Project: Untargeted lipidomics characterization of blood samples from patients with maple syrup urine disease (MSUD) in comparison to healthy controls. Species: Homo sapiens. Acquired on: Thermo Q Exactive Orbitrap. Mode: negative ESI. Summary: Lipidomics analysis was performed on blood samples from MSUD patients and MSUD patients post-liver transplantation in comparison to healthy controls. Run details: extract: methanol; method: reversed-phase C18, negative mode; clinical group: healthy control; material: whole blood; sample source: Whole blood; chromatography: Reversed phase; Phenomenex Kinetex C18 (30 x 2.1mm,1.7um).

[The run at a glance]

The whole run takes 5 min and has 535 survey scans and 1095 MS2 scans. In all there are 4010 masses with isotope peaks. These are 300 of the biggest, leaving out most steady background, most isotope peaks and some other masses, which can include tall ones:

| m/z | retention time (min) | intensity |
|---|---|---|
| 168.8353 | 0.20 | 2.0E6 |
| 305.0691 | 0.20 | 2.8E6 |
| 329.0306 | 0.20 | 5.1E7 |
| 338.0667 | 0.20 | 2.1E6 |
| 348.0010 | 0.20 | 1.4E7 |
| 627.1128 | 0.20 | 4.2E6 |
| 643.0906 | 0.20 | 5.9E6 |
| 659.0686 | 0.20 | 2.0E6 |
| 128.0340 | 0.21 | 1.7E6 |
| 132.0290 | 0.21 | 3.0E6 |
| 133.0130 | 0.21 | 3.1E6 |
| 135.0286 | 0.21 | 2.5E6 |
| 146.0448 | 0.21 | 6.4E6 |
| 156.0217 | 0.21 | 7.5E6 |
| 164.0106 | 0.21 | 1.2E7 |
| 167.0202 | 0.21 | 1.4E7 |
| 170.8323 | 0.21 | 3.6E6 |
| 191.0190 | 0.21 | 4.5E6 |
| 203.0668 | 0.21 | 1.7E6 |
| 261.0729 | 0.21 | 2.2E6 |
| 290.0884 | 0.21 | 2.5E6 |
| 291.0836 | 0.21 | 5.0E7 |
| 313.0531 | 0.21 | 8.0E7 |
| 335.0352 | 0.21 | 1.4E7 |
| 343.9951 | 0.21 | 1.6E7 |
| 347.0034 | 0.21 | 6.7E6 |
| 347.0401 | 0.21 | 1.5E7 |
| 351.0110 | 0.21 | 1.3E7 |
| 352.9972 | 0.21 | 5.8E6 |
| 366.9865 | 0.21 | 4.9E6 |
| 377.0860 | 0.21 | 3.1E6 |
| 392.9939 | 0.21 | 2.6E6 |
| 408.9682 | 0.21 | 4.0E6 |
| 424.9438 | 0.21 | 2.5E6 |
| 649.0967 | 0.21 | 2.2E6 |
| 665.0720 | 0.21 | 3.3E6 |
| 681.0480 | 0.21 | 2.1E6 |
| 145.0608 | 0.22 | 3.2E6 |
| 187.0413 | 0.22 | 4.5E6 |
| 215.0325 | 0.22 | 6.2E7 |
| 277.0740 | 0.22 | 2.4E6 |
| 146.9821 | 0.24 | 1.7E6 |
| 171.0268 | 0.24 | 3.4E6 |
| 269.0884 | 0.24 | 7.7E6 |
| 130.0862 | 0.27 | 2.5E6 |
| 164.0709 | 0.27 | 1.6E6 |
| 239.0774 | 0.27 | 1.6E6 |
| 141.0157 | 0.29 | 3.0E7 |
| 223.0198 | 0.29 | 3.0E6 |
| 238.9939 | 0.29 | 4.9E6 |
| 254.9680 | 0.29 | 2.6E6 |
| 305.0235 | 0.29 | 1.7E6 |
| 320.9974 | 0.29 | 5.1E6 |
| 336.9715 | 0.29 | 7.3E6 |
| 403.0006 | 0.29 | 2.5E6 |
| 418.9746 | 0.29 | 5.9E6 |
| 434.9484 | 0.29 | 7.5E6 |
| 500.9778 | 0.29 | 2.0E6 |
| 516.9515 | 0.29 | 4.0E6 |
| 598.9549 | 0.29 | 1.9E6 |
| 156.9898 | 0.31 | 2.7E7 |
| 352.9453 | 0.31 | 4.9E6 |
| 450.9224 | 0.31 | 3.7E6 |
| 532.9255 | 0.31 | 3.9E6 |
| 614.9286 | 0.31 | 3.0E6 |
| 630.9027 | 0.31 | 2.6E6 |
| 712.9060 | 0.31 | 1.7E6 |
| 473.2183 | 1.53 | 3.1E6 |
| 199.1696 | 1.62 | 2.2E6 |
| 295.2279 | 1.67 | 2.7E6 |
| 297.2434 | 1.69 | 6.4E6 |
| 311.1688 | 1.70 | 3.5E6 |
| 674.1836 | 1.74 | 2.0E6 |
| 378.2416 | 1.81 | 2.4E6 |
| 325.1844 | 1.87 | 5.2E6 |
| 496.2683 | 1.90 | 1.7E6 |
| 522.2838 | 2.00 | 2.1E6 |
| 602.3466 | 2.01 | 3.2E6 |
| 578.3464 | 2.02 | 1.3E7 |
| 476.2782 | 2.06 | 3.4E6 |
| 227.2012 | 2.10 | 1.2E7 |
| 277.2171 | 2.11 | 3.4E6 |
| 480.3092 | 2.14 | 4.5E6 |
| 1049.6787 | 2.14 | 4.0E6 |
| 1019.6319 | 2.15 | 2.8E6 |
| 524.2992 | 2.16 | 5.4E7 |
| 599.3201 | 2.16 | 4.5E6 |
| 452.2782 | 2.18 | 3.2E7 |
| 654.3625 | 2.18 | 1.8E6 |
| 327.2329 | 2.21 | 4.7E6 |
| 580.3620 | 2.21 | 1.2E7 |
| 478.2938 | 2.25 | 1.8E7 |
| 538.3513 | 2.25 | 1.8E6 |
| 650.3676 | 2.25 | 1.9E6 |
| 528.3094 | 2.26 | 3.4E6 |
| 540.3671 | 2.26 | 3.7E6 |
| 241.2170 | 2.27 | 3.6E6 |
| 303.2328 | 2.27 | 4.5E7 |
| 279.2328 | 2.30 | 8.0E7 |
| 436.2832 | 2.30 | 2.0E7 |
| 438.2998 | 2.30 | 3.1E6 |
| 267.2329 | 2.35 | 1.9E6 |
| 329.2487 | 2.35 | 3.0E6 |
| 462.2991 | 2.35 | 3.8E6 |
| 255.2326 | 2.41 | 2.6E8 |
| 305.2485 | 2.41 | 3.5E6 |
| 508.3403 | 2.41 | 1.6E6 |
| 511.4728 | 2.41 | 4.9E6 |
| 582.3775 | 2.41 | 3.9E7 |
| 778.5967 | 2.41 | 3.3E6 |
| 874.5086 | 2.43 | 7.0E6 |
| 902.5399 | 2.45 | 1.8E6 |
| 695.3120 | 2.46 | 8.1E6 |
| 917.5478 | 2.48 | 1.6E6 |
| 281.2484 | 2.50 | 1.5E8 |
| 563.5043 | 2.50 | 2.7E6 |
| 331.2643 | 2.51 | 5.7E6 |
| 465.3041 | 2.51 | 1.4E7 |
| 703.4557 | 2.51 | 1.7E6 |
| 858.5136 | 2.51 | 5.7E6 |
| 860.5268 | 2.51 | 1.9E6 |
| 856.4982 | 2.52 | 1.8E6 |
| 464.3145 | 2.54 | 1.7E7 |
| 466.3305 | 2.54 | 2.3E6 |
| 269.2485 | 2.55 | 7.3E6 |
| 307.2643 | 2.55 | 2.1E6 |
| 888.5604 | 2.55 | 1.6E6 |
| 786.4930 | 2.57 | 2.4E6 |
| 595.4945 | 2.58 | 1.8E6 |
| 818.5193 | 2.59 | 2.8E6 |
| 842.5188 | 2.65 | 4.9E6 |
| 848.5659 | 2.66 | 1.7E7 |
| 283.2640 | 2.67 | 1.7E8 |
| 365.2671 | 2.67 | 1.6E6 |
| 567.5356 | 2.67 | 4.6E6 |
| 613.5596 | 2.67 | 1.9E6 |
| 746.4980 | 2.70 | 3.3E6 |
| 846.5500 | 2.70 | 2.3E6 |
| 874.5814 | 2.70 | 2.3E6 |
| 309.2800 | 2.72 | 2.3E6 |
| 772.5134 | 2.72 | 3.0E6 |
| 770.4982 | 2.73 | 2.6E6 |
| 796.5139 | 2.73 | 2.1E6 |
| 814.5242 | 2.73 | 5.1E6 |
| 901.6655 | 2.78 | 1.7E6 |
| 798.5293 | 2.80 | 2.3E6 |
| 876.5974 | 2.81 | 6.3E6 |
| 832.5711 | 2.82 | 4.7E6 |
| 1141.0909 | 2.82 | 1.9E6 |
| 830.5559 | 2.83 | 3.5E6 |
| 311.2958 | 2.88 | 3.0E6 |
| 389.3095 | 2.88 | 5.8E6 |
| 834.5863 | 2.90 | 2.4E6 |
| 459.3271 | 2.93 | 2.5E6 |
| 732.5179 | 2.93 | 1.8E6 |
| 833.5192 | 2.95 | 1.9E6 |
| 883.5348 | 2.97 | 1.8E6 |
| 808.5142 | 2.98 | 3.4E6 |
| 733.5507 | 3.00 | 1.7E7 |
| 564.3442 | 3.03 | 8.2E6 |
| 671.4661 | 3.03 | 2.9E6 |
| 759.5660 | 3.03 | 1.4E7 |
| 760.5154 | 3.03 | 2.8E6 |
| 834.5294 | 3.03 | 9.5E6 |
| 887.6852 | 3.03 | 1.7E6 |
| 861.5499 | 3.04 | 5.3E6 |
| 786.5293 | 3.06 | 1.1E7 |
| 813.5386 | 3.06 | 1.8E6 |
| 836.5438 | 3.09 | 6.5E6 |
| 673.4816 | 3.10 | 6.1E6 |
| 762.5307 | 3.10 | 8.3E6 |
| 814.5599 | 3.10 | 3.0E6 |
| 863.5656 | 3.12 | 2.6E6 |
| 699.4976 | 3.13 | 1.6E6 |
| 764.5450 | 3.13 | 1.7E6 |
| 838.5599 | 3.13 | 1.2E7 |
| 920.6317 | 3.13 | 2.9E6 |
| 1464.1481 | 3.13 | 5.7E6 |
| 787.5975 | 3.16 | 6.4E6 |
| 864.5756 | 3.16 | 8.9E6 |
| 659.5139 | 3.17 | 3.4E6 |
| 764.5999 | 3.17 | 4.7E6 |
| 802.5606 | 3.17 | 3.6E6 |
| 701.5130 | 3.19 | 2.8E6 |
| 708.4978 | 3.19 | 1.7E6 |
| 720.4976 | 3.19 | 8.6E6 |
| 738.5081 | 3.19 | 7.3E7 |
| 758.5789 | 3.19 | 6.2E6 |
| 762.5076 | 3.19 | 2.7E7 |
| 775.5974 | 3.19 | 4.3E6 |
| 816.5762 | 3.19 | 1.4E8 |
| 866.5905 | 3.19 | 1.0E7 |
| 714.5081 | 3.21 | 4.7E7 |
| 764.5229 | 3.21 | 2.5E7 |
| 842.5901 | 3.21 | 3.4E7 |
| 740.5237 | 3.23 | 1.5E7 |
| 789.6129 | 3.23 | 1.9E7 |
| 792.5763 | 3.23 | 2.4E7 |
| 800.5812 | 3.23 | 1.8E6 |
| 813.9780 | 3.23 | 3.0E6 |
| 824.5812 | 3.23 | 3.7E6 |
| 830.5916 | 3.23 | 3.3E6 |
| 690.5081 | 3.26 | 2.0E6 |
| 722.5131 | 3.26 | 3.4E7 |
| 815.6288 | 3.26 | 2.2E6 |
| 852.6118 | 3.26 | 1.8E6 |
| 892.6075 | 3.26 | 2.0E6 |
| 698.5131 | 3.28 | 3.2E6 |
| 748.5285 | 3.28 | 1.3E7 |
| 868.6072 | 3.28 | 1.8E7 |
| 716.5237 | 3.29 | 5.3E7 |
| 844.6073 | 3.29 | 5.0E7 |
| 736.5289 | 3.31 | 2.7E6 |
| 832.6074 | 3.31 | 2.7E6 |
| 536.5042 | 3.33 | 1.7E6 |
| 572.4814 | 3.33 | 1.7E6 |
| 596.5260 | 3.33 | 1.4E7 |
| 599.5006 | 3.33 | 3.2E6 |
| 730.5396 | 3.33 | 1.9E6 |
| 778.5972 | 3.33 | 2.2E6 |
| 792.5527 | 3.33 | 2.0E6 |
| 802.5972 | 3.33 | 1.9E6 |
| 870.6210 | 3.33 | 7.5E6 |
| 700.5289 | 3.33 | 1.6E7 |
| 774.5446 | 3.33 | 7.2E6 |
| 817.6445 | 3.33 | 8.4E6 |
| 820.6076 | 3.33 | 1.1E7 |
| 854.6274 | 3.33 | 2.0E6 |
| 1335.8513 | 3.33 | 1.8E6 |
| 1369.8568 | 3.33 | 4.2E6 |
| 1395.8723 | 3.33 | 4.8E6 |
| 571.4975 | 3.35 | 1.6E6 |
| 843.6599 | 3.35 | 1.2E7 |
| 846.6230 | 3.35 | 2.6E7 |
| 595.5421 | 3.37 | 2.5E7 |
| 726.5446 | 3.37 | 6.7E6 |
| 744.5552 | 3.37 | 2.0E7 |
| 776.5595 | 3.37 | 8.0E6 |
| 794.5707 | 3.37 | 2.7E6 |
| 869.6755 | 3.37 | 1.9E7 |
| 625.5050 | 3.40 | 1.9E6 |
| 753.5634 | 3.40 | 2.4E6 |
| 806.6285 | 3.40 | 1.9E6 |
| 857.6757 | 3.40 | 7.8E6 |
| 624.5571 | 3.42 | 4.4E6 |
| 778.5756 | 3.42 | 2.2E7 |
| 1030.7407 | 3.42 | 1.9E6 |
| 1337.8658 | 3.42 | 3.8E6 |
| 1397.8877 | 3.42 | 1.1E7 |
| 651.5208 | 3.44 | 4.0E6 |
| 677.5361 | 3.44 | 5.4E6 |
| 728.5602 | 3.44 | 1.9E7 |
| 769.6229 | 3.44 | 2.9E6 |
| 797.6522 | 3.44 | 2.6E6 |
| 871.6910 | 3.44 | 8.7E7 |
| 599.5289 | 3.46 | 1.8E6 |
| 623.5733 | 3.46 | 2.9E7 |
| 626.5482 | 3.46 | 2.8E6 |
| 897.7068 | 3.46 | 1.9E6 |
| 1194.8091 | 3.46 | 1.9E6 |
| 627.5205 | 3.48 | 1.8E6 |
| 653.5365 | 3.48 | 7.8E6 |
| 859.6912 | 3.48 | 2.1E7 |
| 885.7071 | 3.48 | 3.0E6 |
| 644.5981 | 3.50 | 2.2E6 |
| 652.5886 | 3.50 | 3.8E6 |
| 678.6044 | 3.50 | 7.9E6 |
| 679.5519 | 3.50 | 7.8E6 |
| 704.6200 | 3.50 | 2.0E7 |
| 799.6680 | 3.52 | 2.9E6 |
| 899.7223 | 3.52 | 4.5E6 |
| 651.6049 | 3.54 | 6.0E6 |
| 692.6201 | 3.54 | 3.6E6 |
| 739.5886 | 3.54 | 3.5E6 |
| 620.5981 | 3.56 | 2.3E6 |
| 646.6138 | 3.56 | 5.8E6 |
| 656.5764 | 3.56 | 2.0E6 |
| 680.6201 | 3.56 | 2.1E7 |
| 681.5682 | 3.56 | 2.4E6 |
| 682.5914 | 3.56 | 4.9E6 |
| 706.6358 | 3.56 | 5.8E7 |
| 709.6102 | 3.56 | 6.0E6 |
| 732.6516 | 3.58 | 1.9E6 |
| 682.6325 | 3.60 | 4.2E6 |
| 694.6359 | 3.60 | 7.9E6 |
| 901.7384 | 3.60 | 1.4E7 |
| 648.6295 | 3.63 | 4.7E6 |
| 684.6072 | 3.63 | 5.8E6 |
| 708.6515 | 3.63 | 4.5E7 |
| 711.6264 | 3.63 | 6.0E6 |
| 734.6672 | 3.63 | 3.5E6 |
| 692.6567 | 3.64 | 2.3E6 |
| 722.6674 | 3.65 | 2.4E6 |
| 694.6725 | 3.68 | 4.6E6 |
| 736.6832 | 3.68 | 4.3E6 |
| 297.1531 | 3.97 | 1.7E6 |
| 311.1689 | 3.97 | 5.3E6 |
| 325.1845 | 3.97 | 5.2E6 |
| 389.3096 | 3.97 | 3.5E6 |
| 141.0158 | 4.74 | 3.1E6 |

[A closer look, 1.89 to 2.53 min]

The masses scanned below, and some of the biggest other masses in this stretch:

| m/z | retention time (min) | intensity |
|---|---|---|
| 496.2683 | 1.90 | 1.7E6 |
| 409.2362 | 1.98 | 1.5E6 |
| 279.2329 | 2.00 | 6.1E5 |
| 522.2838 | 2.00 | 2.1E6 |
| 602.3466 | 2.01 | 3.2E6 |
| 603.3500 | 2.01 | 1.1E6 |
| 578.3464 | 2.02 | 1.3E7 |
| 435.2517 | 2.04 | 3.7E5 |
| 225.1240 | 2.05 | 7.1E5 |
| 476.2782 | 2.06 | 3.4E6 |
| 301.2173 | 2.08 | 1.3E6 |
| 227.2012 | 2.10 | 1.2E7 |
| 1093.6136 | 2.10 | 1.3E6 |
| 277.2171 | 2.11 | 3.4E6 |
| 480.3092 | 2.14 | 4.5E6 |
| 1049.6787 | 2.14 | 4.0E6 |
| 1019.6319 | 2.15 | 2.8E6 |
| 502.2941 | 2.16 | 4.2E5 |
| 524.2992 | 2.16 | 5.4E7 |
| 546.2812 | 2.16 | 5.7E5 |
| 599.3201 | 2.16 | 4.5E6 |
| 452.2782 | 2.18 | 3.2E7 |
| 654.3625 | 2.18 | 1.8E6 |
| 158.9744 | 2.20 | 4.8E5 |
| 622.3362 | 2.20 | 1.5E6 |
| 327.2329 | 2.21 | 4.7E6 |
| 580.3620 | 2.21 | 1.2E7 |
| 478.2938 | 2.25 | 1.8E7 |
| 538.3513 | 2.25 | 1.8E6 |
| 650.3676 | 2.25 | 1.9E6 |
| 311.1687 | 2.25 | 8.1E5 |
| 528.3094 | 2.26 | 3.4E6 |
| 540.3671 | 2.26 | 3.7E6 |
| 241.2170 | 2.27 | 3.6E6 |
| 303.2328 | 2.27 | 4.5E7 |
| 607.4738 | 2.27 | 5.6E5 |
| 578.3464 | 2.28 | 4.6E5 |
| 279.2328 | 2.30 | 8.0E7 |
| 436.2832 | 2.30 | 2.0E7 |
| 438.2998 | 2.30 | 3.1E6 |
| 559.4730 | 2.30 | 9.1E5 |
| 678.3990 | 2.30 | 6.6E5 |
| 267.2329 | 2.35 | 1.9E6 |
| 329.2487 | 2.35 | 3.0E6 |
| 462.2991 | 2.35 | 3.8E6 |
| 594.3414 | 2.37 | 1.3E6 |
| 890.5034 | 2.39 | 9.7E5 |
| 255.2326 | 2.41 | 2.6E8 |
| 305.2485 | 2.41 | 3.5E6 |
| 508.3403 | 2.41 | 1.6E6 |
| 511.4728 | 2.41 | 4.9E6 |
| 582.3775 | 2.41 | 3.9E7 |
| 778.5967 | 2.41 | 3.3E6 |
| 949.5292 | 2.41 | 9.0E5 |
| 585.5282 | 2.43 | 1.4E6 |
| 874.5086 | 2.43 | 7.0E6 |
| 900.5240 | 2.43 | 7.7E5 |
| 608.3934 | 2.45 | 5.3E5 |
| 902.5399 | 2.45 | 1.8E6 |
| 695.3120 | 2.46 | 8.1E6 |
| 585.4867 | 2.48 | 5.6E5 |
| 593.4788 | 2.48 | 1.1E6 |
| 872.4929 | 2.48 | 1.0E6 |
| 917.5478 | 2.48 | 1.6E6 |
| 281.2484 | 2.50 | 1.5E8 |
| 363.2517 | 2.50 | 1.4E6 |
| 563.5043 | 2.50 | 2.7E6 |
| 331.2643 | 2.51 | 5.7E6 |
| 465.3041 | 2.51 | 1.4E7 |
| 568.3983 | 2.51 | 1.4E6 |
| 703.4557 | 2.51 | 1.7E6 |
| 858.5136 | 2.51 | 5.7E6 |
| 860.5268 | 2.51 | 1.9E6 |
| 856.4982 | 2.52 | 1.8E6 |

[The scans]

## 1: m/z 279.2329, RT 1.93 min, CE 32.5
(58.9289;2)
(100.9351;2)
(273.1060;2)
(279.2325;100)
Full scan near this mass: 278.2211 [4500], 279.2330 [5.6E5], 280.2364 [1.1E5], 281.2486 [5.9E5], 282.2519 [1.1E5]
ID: Best ion formula, uncertain: C18H31O2-. May be an in-source fragment.

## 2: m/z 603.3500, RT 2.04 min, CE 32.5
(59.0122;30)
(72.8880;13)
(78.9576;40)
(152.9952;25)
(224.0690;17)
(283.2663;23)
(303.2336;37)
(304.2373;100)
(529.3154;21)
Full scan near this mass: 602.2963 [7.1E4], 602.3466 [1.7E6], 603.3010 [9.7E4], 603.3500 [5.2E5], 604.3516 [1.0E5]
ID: Best ion formula, uncertain: C30H53NO9P-. What was isolated is the M+1 isotope of that ion.

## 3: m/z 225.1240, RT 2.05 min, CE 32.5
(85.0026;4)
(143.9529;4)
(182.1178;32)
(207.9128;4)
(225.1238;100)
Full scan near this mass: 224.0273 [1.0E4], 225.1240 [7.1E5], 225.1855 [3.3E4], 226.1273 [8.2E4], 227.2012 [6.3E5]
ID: Best ion formula, uncertain: C11H17N2O3-.
Assigned peaks: 182.1178 C10H16NO2- (HNCO lost); 225.1238 C11H17N2O3- (precursor)
Possible structures for C11H18N2O3 [M-H]- (probability): pentobarbital, CCCC(C)C1(CC)C(=O)NC(=O)NC1=O: 0.44; something else: 0.56

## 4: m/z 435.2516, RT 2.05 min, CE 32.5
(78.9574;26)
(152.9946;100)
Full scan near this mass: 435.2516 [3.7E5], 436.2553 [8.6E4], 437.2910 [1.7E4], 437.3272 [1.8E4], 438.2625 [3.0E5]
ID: Probably LPA 18:1, C21H41O7P, as [M-H]-.
Assigned peaks: 152.9946 C3H6O5P-

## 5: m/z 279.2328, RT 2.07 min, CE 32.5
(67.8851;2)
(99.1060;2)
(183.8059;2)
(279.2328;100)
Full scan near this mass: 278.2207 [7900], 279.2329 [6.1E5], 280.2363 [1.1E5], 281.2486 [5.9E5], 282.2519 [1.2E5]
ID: Best ion formula, uncertain: C18H31O2-. May be an in-source fragment.

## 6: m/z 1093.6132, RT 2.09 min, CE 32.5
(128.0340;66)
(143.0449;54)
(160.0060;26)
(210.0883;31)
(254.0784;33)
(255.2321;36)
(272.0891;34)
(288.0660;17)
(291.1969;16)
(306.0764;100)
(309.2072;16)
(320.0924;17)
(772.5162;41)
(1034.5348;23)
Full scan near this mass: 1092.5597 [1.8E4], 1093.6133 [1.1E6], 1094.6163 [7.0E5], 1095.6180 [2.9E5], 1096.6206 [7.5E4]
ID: Precursor loses C3H9N to 1034.5348.

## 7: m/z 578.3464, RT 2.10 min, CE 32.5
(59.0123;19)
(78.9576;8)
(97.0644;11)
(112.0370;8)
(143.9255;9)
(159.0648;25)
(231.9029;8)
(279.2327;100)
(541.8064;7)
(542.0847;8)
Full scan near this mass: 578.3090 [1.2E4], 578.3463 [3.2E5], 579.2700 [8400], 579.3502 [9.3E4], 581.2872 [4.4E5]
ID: A weak lead: LPC 18:2, C26H50NO7P, [M+CH3COO]-. A better scan would help confirm this.
Assigned peaks: 159.0648 C7H11O4-; 279.2327 C18H31O2-

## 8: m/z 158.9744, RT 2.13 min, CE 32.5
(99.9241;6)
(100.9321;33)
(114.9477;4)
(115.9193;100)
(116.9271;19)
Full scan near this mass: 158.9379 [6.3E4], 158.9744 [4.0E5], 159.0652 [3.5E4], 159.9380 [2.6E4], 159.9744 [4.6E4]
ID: Reads as inorganic or metal-containing ion.

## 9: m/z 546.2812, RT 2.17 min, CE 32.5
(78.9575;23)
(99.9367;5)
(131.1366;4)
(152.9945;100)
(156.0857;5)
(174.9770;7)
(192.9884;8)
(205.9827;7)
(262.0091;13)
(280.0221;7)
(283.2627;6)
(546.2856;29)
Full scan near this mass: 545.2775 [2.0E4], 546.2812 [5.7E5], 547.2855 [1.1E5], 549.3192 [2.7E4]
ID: Probably LPS 18:0, C24H48NO9P, as [M+Na-2H]-. Another ion of the same compound would help confirm this.
Assigned peaks: 174.9770 C3H5NaO5P-; 192.9884 C3H7NaO6P-; 205.9827 C3H6NNaO6P-; 262.0091 C6H10NNaO7P-; 283.2627 C18H35O2-; 546.2856 C24H46NNaO9P- (precursor)

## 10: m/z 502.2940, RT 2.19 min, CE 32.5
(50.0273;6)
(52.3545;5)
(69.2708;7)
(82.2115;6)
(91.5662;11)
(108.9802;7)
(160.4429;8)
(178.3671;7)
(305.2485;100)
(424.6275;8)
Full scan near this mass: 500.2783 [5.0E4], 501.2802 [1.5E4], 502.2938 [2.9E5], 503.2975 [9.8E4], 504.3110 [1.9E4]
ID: C25H45NO7P-; most likely C25H46NO7P as [M-H]-. No structure assigned. Class: Glycerophospholipids.
Assigned peaks: 305.2485 C20H33O2-

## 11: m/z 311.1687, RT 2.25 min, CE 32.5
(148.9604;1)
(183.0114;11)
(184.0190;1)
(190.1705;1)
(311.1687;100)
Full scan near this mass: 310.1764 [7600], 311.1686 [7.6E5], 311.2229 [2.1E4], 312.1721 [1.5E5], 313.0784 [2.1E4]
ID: C17H27O3S-; most likely C17H28O3S as [M-H]-. No structure assigned.
Assigned peaks: 183.0114 C8H7O3S-; 184.0190 C8H8O3S-•; 311.1687 C17H27O3S- (precursor)
Possible structures for C17H28O3S [M-H]- (probability): 4-undecan-3-ylbenzenesulfonic acid, CCCCCCCCC(CC)c1ccc(S(=O)(=O)O)cc1: 0.22; 4-undecylbenzenesulfonic acid, CCCCCCCCCCCc1ccc(S(=O)(=O)O)cc1: 0.10; C11-LAS, CCCCCCC(CCCC)c1ccc(S(=O)(=O)O)cc1: 0.06; 4-undecan-2-ylbenzenesulfonic acid, CCCCCCCCCC(C)c1ccc(S(=O)(=O)O)cc1: 0.05; something else: 0.57

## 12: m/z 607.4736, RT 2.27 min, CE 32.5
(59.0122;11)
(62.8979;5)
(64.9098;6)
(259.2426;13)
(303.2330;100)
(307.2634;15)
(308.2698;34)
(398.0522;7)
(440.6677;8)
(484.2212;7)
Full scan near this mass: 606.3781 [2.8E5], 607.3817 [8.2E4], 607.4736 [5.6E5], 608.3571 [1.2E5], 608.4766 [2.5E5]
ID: Composition C40H63O4-; not identified further.

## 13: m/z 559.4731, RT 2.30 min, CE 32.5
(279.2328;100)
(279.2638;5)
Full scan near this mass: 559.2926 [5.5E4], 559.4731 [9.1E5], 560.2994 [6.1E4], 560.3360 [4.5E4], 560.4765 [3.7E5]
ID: Composition C36H63O4-; not identified further.
Assigned peaks: 279.2328 C18H31O2-

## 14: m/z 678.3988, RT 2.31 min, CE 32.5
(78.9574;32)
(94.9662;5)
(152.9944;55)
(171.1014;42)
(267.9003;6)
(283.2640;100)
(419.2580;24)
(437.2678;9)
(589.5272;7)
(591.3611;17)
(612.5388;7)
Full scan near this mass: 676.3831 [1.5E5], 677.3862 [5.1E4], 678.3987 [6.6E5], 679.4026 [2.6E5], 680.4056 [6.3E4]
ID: A weak lead: PS 27:1;O, C33H62NO11P, [M-H]-.
Assigned peaks: 152.9944 C3H6O5P-; 171.1014 C9H15O3-; 283.2640 C18H35O2-

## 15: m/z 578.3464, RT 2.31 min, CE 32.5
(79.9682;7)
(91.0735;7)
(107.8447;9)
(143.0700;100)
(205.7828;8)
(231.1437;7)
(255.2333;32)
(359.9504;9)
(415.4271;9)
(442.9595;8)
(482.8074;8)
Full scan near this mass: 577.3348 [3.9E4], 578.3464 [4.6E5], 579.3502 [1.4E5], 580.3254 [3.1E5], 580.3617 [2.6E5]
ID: C28H53NO9P-; most likely C28H54NO9P as [M-H]-. No structure assigned. Class: Glycerophospholipids. A better scan would help confirm this.
Assigned peaks: 143.0700 C7H11O3-

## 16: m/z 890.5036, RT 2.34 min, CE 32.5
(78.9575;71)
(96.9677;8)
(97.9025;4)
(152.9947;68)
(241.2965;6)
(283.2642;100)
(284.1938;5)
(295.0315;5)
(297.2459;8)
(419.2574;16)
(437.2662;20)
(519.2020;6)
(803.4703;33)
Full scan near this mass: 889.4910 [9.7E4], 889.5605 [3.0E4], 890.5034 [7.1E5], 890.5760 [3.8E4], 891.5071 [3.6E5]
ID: Best ion formula, uncertain: C44H77NO15P-. Another ion of the same compound would help confirm this.
Assigned peaks: 152.9947 C3H6O5P-; 283.2642 C18H35O2-; 419.2574 C28H35O3-; 437.2662 C21H42O7P-; 803.4703 C41H72O13P- (C3H5NO2 lost)

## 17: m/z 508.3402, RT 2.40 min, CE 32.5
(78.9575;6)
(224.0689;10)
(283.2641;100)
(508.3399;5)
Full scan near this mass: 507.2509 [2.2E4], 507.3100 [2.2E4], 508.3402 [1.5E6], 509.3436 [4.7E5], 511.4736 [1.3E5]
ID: C25H51NO7P-; most likely C25H52NO7P as [M-H]-. No structure assigned. Class: Glycerophospholipids.
Assigned peaks: 224.0689 C7H15NO5P-; 283.2641 C18H35O2-; 508.3399 C25H51NO7P- (precursor)
Possible structures for C25H52NO7P [M-H]- (probability): CCCCCCCCCCCCCCCCCC(=O)OCC(O)COP(=O)(O)OCCN(C)C: 0.47; something else: 0.53

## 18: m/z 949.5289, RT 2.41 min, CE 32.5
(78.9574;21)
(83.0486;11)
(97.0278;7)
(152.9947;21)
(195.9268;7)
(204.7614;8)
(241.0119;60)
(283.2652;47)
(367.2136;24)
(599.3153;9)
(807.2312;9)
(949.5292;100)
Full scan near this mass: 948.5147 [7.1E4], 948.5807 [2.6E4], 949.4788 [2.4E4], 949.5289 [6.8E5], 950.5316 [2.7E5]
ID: Best ion formula, uncertain: C47H82O17P-. The call may need more than this one scan.

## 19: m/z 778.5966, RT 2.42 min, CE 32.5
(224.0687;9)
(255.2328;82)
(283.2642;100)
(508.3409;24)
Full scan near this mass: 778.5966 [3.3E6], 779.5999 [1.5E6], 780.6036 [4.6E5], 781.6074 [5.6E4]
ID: A weak lead: PC O-33:0, C41H84NO7P, [M+HCOO]-.
Assigned peaks: 224.0687 C7H15NO5P-; 255.2328 C16H31O2-; 283.2642 C18H35O2-

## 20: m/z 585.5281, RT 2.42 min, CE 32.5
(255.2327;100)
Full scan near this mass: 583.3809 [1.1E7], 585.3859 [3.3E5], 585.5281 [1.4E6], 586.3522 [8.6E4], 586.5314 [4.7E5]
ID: Ranked ion formulas (unconfirmed): C36H73O3S-, score 0.08.

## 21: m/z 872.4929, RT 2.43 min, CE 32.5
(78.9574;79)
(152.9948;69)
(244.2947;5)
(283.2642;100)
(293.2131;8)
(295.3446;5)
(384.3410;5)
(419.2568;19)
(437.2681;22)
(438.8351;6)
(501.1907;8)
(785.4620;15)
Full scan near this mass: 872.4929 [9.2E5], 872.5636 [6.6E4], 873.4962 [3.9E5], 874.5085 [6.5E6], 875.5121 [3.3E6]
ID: Composition C44H75NO14P-; not identified further. Class: Glycerophospholipids.
Assigned peaks: 152.9948 C3H6O5P-; 283.2642 C18H35O2-; 419.2568 C28H35O3-; 437.2681 C28H37O4-

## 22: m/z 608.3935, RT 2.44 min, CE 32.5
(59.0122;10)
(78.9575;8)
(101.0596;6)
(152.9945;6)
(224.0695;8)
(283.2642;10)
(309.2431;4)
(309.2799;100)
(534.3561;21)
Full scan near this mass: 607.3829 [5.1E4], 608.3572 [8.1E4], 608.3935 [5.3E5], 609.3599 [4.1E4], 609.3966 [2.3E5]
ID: Best ion formula, uncertain: C30H59NO9P-.

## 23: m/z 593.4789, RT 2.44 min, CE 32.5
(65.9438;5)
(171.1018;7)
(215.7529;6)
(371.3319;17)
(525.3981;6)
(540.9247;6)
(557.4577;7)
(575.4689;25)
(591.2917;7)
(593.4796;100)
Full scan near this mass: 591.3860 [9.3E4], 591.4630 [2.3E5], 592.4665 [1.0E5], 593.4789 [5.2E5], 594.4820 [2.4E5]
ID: Best ion formula, uncertain: C36H65O6-.

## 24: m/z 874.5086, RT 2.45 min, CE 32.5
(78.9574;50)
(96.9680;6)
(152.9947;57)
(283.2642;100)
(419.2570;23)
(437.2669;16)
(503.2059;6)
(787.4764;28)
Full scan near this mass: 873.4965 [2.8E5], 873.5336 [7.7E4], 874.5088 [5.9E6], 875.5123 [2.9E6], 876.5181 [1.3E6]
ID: C44H77NO14P-; most likely C44H78NO14P as [M-H]-. No structure assigned. Class: Glycerophospholipids.
Assigned peaks: 152.9947 C3H6O5P-; 283.2642 C18H35O2-; 419.2570 C28H35O3-; 437.2669 C21H42O7P-

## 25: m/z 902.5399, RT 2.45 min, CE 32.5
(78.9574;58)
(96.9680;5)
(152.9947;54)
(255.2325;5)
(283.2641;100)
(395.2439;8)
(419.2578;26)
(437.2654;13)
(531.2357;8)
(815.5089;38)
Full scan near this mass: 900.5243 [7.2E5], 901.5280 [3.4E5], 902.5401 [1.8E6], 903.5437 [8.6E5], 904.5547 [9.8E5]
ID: Probably PS 38:4;O2, C44H78NO12P, as [M+CH3COO]-.
Assigned peaks: 152.9947 C3H6O5P-; 255.2325 C16H31O2-; 283.2641 C18H35O2-; 419.2578 C28H35O3-; 437.2654 C21H42O7P-; 531.2357 C25H40O10P-

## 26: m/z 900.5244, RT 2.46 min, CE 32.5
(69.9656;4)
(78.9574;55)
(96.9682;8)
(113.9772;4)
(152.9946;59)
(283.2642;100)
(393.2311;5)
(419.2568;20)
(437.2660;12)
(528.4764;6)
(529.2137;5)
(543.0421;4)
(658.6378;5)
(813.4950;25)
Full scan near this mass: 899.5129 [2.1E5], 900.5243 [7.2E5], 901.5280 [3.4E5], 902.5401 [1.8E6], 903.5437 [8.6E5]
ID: Best ion formula, uncertain: C46H79NO14P-.
Assigned peaks: 152.9946 C3H6O5P-; 283.2642 C18H35O2-; 419.2568 C28H35O3-; 437.2660 C21H42O7P-; 528.4764 C35H62NO2-

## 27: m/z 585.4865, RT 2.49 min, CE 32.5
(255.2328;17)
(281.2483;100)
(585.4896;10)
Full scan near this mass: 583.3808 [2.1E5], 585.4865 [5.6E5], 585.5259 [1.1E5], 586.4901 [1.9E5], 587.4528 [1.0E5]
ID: [M+Na-2H]- of C36H68O4; probably FAHFA 36:1, CCCCCCCCC=CCCCCCCCC(=O)OC(CCCCCCCCC)CCCCCCCC(=O)O or a near isomer. Another ion of the same compound would help confirm this.
Assigned peaks: 255.2328 C16H31O2-; 281.2483 C18H33O2-; 585.4896 C36H66NaO4- (precursor)

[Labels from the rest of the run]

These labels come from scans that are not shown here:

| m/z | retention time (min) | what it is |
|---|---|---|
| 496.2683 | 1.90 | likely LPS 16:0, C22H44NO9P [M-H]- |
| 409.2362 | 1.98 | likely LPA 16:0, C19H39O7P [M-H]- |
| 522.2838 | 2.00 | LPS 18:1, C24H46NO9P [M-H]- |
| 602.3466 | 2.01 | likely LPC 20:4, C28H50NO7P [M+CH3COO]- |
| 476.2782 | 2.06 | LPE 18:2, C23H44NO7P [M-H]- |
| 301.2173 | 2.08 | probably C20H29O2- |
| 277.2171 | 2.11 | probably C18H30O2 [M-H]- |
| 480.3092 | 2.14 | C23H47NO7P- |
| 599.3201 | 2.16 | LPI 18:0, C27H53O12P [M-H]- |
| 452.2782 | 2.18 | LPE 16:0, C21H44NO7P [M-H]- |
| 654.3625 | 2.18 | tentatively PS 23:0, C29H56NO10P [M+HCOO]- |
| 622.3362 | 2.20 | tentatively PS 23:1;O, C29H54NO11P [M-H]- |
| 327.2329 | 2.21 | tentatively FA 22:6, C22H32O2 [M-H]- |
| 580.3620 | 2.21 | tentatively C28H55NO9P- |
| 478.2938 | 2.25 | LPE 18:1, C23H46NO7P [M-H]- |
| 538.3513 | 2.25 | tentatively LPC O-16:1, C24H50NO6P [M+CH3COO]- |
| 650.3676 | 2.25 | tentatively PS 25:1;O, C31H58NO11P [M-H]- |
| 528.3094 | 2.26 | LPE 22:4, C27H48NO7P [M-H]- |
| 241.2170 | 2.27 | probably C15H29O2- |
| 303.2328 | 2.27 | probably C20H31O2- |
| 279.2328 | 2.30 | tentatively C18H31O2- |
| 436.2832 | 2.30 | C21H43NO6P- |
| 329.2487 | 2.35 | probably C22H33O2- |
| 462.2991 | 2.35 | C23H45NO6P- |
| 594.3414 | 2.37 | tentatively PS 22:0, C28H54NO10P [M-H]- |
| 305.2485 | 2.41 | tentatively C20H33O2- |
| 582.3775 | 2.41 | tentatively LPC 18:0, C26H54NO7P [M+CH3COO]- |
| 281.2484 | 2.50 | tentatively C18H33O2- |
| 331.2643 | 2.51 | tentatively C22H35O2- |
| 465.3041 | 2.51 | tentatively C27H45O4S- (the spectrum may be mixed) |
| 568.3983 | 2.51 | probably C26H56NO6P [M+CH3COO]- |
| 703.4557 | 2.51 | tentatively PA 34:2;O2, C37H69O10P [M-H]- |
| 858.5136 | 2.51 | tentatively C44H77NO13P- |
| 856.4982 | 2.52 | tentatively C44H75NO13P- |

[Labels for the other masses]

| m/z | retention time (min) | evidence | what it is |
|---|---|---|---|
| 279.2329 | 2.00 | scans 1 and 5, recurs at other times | tentatively C18H31O2- (perhaps background, or a peak's tail) |
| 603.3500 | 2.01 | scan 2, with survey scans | probably an isotope peak of 602.3466 |
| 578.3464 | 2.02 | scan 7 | tentatively LPC 18:2, C26H50NO7P [M+CH3COO]- |
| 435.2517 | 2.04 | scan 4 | likely LPA 18:1, C21H41O7P [M-H]- |
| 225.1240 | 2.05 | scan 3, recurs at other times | tentatively C11H17N2O3- (perhaps background, or a peak's tail) |
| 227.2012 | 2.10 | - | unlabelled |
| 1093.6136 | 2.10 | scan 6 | unlabelled |
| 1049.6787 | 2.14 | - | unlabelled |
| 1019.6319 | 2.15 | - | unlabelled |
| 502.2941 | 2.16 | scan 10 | probably C25H46NO7P [M-H]- |
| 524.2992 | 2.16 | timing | probably [M-H]- of the molecule that gives 546.2812 (likely LPS 18:0) |
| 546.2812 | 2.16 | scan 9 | likely LPS 18:0, C24H48NO9P [M+Na-2H]- |
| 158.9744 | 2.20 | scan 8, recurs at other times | probably an inorganic or metal-containing ion (perhaps background, or a peak's tail) |
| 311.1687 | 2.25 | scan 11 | probably C17H28O3S [M-H]- |
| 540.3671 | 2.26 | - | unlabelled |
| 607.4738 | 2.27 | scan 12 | probably C40H63O4- |
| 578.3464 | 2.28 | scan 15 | probably C28H54NO9P [M-H]- |
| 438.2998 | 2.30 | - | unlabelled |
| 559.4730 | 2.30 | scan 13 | C36H63O4- |
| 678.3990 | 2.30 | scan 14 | tentatively PS 27:1;O, C33H62NO11P [M-H]- |
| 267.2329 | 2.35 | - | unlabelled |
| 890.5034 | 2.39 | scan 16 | tentatively C44H77NO15P- |
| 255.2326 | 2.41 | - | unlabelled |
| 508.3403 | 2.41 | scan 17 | probably C25H52NO7P [M-H]- |
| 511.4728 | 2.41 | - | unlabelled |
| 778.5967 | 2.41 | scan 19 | tentatively PC O-33:0, C41H84NO7P [M+HCOO]- |
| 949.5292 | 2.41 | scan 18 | tentatively C47H82O17P- |
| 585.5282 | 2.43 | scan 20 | unlabelled |
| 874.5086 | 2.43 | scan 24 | probably C44H78NO14P [M-H]- |
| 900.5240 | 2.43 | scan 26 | tentatively C46H79NO14P- |
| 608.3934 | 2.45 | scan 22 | tentatively C30H59NO9P- |
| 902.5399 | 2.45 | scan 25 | likely PS 38:4;O2, C44H78NO12P [M+CH3COO]- |
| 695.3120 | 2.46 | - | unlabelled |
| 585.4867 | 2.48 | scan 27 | likely FAHFA 36:1 or an isomer, C36H68O4 [M+Na-2H]- |
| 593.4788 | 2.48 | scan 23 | tentatively C36H65O6- |
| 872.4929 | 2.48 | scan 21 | C44H75NO14P- |
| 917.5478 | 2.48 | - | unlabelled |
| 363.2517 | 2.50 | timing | probably [M-H+CH3COONa]- of the molecule that gives 281.2484 (tentatively C18H34O2) |
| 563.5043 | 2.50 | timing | probably [M-H]- of the molecule that gives 585.4867 (likely FAHFA 36:1 or an isomer) |
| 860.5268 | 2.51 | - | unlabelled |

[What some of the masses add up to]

- At 2.16 min, 2 masses probably come from one molecule, likely LPS 18:0 (C24H48NO9P): 546.2812 [M+Na-2H]- and 524.2992 [M-H]-.
- At 2.48 min, 2 masses probably come from one molecule, likely FAHFA 36:1 or an isomer (C36H68O4): 585.4867 [M+Na-2H]- and 563.5043 [M-H]-.
- At 2.50 min, 2 masses probably come from one molecule, C18H34O2: 281.2484 [M-H]- and 363.2517 [M-H+CH3COONa]-.